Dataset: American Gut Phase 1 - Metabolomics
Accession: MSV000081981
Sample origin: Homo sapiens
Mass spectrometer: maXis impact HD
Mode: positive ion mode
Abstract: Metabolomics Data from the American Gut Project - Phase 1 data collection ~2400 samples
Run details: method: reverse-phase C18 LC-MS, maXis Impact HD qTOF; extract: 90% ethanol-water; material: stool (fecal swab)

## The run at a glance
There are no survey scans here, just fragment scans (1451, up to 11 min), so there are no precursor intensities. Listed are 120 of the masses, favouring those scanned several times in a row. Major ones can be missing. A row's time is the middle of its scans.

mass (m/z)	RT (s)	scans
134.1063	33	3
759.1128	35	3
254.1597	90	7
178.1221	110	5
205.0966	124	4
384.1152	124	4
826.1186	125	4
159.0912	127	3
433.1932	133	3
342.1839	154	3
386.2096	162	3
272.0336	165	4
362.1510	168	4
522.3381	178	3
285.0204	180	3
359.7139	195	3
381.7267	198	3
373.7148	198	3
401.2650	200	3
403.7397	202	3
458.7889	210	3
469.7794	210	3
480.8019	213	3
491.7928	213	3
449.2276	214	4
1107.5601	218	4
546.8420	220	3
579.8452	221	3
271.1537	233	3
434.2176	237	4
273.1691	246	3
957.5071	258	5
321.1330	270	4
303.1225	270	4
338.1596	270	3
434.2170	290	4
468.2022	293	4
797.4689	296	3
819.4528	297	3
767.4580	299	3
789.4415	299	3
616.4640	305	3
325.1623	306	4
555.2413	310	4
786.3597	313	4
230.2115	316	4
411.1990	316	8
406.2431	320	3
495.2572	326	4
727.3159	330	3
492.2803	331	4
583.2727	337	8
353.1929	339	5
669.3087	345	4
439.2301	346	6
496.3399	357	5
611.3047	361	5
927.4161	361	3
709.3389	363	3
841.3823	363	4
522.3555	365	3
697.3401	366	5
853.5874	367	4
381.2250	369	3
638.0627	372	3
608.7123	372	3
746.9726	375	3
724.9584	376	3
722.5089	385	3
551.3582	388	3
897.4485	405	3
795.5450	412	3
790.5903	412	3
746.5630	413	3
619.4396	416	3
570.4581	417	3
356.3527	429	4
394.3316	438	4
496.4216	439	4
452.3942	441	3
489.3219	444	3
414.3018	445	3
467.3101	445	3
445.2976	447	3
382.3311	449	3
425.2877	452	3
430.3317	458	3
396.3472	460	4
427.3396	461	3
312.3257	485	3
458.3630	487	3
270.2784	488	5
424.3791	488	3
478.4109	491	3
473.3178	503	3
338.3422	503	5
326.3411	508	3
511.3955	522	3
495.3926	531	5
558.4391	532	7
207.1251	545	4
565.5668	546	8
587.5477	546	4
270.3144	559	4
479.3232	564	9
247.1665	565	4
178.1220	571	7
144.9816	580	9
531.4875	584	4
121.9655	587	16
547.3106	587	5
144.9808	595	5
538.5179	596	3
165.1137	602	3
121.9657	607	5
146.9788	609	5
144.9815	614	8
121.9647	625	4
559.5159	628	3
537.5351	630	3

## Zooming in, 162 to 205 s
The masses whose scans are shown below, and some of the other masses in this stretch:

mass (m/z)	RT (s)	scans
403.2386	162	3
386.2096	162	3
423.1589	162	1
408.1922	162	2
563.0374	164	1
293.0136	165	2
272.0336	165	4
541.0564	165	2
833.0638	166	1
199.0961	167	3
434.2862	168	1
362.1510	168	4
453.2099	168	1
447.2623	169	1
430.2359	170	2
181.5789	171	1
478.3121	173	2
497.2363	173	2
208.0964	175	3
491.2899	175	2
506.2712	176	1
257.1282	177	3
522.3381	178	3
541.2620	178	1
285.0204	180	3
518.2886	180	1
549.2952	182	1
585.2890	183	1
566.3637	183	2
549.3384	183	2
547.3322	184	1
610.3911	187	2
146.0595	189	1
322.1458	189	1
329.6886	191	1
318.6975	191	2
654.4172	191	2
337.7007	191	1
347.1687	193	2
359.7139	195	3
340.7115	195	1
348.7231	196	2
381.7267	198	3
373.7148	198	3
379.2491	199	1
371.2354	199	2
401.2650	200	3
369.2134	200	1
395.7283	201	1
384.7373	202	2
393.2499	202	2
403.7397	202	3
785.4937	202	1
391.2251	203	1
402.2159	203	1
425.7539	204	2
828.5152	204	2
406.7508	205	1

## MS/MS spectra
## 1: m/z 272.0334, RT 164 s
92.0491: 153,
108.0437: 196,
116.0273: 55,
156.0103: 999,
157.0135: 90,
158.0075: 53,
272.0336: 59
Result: Formula only (level 4): C9H9N3O5S, [M+H]+.
Peak assignments:
- 92.0491 C6H6N+
- 108.0437 C6H6NO+
- 116.0273 C3H6N3S+
- 156.0103 C6H6NO2S+
- 158.0075 C5H4NO5+
- 272.0336 C9H10N3O5S+ (precursor)

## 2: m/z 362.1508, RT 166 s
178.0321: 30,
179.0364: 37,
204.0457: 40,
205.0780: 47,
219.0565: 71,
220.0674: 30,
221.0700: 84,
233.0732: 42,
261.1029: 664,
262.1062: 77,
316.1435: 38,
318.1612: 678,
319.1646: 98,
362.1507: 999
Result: [M+H]+ of C18H20FN3O4. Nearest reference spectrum Levofloxacin, CC1COc2c(N3CCN(C)CC3)c(F)cc3c(=O)c(C(=O)O)cn1c23; the fit is partial, so an isomer is as likely. Belongs to Organoheterocyclic compounds / Quinolines and derivatives.
Peak assignments:
- 204.0457 C11H7FNO2+
- 219.0565 C11H8FN2O2+
- 261.1029 C14H14FN2O2+
- 316.1435 C17H19FN3O2+ loss of CH2O2
- 318.1612 C17H21FN3O2+ loss of CO2
- 362.1507 C18H21FN3O4+ (precursor)

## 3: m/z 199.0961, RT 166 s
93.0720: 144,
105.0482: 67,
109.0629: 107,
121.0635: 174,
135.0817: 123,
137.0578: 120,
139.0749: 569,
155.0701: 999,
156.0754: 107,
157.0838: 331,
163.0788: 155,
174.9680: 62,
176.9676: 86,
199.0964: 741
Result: The ion is C10H15O4+.
Peak assignments:
- 121.0635 C8H9O+ loss of C2H6O3
- 139.0749 C8H11O2+ loss of C2H4O2
- 155.0701 C8H11O3+ loss of C2H4O
- 199.0964 C10H15O4+ (precursor)

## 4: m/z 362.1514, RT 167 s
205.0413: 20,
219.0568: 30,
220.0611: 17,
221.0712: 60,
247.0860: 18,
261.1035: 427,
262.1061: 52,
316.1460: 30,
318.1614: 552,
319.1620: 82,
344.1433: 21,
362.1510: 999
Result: Putatively Levofloxacin (C18H20FN3O4, [M+H]+): c1(=O)c(C(=O)O)cn2c3c(c(N4CCN(C)CC4)c(F)cc13)OCC2C. (Organoheterocyclic compounds / Quinolines and derivatives).
Peak assignments:
- 205.0413 C10H6FN2O2+
- 219.0568 C11H8FN2O2+
- 221.0712 C11H10FN2O2+
- 261.1035 C14H14FN2O2+
- 316.1460 C17H19FN3O2+ loss of CH2O2
- 318.1614 C17H21FN3O2+ loss of CO2
- 362.1510 C18H21FN3O4+ (precursor)

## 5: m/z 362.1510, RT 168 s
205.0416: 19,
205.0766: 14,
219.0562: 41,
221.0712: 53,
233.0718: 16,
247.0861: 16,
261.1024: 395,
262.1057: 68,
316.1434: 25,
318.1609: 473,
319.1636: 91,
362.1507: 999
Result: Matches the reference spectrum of Levofloxacin. Formula C18H20FN3O4, ion [M+H]+, structure CC1COc2c(N3CCN(C)CC3)c(F)cc3c(=O)c(C(=O)O)cn1c23.
Peak assignments:
- 205.0766 C11H10FN2O+
- 219.0562 C11H8FN2O2+
- 221.0712 C11H10FN2O2+
- 233.0718 C12H10FN2O2+
- 316.1434 C17H19FN3O2+ loss of CH2O2
- 318.1609 C17H21FN3O2+ loss of CO2
- 362.1507 C18H21FN3O4+ (precursor)

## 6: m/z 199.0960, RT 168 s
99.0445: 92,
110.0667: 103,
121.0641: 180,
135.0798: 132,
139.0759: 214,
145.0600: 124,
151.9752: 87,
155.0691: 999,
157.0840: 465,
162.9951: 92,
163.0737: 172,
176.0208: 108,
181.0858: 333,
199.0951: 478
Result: The ion is C10H15O4+.
Candidates for C10H14O4 [M+H]+, with the chance of each:
- CC1OCC2=C(CCOC2=O)C1CO (0.10)
- floverine, COc1cc(OC)cc(OCCO)c1 (0.05)
- O=C1CC2CCCC3(OCCO3)C2O1 (0.04)
- something else (0.81)
Peak assignments:
- 99.0445 C5H7O2+
- 121.0641 C8H9O+ loss of C2H6O3
- 135.0798 C9H11O+ loss of CH2O2 + H2O
- 139.0759 C8H11O2+ loss of C2H4O2
- 155.0691 C8H11O3+ loss of C2H4O
- 181.0858 C10H13O3+ loss of H2O
- 199.0951 C10H15O4+ (precursor)

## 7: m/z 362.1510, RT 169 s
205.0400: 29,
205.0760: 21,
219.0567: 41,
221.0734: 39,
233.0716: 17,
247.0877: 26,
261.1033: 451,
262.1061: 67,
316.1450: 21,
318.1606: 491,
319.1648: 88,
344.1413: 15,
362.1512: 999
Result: Level 2: Levofloxacin | C18H20FN3O4 | [M+H]+ | CC1COc2c(N3CCN(C)CC3)c(F)cc3c(=O)c(C(=O)O)cn1c23.
Peak assignments:
- 205.0400 C10H6FN2O2+
- 205.0760 C11H10FN2O+
- 219.0567 C11H8FN2O2+
- 233.0716 C12H10FN2O2+
- 247.0877 C13H12FN2O2+
- 261.1033 C14H14FN2O2+
- 316.1450 C17H19FN3O2+ loss of CH2O2
- 318.1606 C17H21FN3O2+ loss of CO2
- 344.1413 C18H19FN3O3+ loss of H2O
- 362.1512 C18H21FN3O4+ (precursor)

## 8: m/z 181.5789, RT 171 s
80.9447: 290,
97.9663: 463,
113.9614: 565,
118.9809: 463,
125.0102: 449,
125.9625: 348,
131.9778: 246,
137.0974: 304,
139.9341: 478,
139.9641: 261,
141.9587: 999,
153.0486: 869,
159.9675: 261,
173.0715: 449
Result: Reads as inorganic or metal-containing ion.

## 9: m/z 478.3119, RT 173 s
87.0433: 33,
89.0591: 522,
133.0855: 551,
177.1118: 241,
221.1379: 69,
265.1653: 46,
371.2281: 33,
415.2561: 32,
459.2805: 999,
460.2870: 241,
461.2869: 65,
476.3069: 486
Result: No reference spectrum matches. No confident formula. Small ions: 133.0855 C6H13O3+, 89.0591 C4H9O2+.

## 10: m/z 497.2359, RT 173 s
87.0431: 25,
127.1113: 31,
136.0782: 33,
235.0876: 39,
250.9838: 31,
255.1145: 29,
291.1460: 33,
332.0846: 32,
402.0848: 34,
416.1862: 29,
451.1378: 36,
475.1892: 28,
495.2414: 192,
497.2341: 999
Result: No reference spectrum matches. No confident formula. Small ions: 127.1113 C8H15O+, 87.0431 C4H7O2+.

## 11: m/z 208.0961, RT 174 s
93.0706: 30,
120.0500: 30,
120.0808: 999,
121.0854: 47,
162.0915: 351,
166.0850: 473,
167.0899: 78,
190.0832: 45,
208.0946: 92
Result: [M+H]+, C11H13NO3, CC(=O)NC(Cc1ccccc1)C(=O)O, N-acetylphenylalanine [level 2]. Belongs to Carboxylic acids and derivatives.
Peak assignments:
- 120.0808 C8H10N+ phenylalanine immonium
- 162.0915 C10H12NO+ loss of CH2O2
- 166.0850 C9H12NO2+ loss of C2H2O
- 208.0946 C11H14NO3+ (precursor)

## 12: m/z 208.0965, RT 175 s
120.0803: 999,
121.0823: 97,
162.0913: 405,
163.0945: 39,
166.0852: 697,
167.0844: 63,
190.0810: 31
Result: Level 2: N-acetylphenylalanine | C11H13NO3 | [M+H]+ | C(C)(=O)NC(Cc1ccccc1)C(=O)O.
Peak assignments:
- 120.0803 C8H10N+ phenylalanine immonium
- 162.0913 C10H12NO+ loss of CH2O2
- 166.0852 C9H12NO2+ loss of C2H2O

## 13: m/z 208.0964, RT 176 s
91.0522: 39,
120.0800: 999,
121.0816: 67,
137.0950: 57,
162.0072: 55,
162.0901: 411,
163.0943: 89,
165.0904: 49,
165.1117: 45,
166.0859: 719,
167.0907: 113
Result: Neutral formula C11H13NO3 ([M+H]+); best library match N-acetylphenylalanine, SMILES CC(=O)NC(Cc1ccccc1)C(=O)O.
Peak assignments:
- 120.0800 C8H10N+ phenylalanine immonium
- 162.0901 C10H12NO+ loss of CH2O2
- 166.0859 C9H12NO2+ loss of C2H2O

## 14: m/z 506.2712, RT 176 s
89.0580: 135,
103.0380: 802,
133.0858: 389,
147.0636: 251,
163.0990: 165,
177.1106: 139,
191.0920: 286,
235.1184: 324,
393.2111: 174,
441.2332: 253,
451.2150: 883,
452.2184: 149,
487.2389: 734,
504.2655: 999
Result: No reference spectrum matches. No confident formula. Small ions: 133.0858 C6H13O3+, 103.0380 C4H7O3+.

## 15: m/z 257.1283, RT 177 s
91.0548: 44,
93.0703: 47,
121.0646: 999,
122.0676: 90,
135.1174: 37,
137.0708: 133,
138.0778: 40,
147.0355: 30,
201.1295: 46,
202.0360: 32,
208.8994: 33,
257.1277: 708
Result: Ion formula probably C15H17N2O2+. This scan alone may not settle the call.
Peak assignments:
- 91.0548 C7H7+
- 93.0703 C7H9+
- 121.0646 C8H9O+
- 137.0708 C7H9N2O+
- 257.1277 C15H17N2O2+ (precursor)

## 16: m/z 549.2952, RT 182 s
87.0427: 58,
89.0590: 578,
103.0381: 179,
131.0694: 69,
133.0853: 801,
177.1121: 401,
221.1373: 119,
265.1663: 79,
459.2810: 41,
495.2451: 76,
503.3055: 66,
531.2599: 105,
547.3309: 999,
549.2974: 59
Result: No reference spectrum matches. No confident formula. Small ions: 103.0381 C4H7O3+, 89.0590 C4H9O2+.

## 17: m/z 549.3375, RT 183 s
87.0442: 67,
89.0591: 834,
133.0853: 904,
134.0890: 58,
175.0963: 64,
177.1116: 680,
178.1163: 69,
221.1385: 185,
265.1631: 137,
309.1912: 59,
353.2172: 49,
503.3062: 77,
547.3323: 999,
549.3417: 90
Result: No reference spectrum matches. No confident formula. Small ions: 89.0591 C4H9O2+, 87.0442 C4H7O2+.

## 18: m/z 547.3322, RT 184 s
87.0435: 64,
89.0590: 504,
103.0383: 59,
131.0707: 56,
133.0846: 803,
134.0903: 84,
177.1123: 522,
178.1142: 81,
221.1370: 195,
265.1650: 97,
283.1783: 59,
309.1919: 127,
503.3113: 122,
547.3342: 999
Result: [M+H]+ of C24H50O13, probably dodecaethylene glycol, OCCOCCOCCOCCOCCOCCOCCOCCOCCOCCOCCOCCO. This scan alone may not settle the call.
Candidates for C24H50O13 [M+H]+, with the chance of each:
- dodecaethylene glycol, OCCOCCOCCOCCOCCOCCOCCOCCOCCOCCOCCOCCO (0.74)
- OCCOCCOCCOCCOCCOCCCCOCCOCCOCCOCCOCCOO (0.08)
- something else (0.18)
Peak assignments:
- 87.0435 C4H7O2+
- 89.0590 C4H9O2+ from *CCOCCO
- 103.0383 C4H7O3+
- 131.0707 C6H11O3+
- 133.0846 C6H13O3+ from *CCOCCOCCO
- 177.1123 C8H17O4+ from *CCOCCOCCOCCO
- 221.1370 C10H21O5+ from *CCOCCOCCOCCOCCO
- 265.1650 C12H25O6+ from *CCOCCOCCOCCOCCOCCO
- 547.3342 C24H51O13+ (precursor)

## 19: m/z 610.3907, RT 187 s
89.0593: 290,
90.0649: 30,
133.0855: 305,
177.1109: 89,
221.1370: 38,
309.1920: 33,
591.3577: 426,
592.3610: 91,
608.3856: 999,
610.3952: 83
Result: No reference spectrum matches. No confident formula. Small ions: 133.0855 C6H13O3+, 89.0593 C4H9O2+.

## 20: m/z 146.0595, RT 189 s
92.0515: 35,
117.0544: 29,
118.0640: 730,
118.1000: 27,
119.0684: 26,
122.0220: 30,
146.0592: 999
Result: The ion is C9H8NO+. This scan alone may not settle the call.
Peak assignments:
- 118.0640 C8H8N+ loss of CO
- 146.0592 C9H8NO+ (precursor)

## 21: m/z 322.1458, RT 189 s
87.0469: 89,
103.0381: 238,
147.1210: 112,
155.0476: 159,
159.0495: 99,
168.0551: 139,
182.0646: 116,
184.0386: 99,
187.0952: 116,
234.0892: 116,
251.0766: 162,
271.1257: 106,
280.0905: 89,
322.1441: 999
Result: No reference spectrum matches. No confident formula. Small ions: 103.0381 C4H7O3+.

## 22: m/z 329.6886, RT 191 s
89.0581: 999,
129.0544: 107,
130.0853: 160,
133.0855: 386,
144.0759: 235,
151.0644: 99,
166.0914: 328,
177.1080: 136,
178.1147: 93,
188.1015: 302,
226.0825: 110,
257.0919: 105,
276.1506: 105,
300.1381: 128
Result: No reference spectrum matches. No confident formula. Small ions: 129.0544 C6H9O3+.

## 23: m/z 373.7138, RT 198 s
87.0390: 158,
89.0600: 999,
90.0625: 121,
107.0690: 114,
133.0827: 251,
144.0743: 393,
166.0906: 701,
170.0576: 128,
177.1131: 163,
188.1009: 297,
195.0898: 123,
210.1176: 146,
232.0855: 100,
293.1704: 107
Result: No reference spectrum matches. No confident formula. Small ions: 89.0600 C4H9O2+.

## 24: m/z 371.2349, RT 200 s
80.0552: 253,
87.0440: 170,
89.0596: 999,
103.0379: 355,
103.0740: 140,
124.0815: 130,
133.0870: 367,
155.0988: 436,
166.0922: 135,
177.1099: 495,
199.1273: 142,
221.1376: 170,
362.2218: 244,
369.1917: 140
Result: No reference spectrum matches. No confident formula. Small ions: 89.0596 C4H9O2+, 87.0440 C4H7O2+.

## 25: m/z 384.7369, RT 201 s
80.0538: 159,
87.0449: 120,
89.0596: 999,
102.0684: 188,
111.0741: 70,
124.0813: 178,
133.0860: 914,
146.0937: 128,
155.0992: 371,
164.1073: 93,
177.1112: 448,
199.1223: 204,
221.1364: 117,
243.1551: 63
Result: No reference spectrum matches. No confident formula. Small ions: 164.1073 C10H14NO+, 133.0860 C6H13O3+, 89.0596 C4H9O2+.

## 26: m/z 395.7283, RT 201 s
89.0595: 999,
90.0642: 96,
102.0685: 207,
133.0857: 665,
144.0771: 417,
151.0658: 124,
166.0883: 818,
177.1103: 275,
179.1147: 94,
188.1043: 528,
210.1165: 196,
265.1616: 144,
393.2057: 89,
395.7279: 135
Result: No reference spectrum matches. No confident formula. Small ions: 133.0857 C6H13O3+, 89.0595 C4H9O2+.

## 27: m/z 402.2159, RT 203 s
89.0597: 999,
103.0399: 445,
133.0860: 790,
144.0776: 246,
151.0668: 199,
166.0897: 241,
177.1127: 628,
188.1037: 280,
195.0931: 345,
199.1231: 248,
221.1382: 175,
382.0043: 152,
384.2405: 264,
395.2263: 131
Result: Probably not a sample metabolite as such: magnesium adduct ion, MgC12H34N4O9+.

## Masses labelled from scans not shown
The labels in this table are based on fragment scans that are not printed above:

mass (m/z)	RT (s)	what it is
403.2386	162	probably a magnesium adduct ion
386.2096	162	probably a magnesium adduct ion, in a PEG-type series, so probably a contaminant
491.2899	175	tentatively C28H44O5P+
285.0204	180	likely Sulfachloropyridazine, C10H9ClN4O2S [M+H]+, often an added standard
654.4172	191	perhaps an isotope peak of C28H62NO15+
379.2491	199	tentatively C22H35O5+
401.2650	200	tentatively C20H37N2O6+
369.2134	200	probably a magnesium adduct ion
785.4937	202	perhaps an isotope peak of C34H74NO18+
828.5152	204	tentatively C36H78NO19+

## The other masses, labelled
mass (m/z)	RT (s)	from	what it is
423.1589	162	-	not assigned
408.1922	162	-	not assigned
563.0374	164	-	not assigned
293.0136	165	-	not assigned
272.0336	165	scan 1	probably C9H9N3O5S [M+H]+
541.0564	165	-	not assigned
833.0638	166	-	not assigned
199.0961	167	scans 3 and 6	C10H15O4+
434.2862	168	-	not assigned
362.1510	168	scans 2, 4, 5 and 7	putatively Levofloxacin, C18H20FN3O4 [M+H]+
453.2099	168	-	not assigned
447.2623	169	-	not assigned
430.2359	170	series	likely a PEG-type polymer or detergent, in a series with steps of C2H4O
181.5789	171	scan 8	probably an inorganic or metal-containing ion
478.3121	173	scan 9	not assigned
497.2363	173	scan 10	not assigned
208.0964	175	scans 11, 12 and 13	putatively N-acetylphenylalanine, C11H13NO3 [M+H]+
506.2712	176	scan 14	not assigned
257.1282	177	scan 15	tentatively C15H17N2O2+
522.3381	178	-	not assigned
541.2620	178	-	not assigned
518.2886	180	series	likely a PEG-type polymer or detergent, in a series with steps of C2H4O
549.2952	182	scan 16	not assigned
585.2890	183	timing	probably [M+K]+ of the molecule that gives 547.3322 (likely dodecaethylene glycol), usually a lab contaminant
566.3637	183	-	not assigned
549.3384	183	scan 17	not assigned
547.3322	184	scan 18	likely dodecaethylene glycol, C24H50O13 [M+H]+, usually a lab contaminant
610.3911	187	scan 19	not assigned
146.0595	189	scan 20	probably C9H8NO+
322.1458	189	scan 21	not assigned
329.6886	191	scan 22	not assigned
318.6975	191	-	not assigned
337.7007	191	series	likely a PEG-type polymer or detergent, in a series with steps of C2H4O
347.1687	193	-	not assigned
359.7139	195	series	likely a PEG-type polymer or detergent, in a series with steps of C2H4O
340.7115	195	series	likely a PEG-type polymer or detergent, in a series with steps of C2H4O
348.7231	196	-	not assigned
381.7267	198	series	likely a PEG-type polymer or detergent, in a series with steps of C2H4O
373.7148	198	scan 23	not assigned
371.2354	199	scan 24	not assigned
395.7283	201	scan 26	not assigned
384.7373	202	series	likely a PEG-type polymer or detergent, in a series with steps of C2H4O
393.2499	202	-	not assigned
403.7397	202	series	likely a PEG-type polymer or detergent, in a series with steps of C2H4O
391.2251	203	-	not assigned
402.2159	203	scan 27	probably a magnesium adduct ion
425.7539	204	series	likely a PEG-type polymer or detergent, in a series with steps of C2H4O
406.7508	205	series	likely a PEG-type polymer or detergent, in a series with steps of C2H4O

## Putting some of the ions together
- At 184 s, 2 masses probably come from one molecule, likely dodecaethylene glycol (C24H50O13), usually a lab contaminant: 547.3322 [M+H]+ and 585.2890 [M+K]+.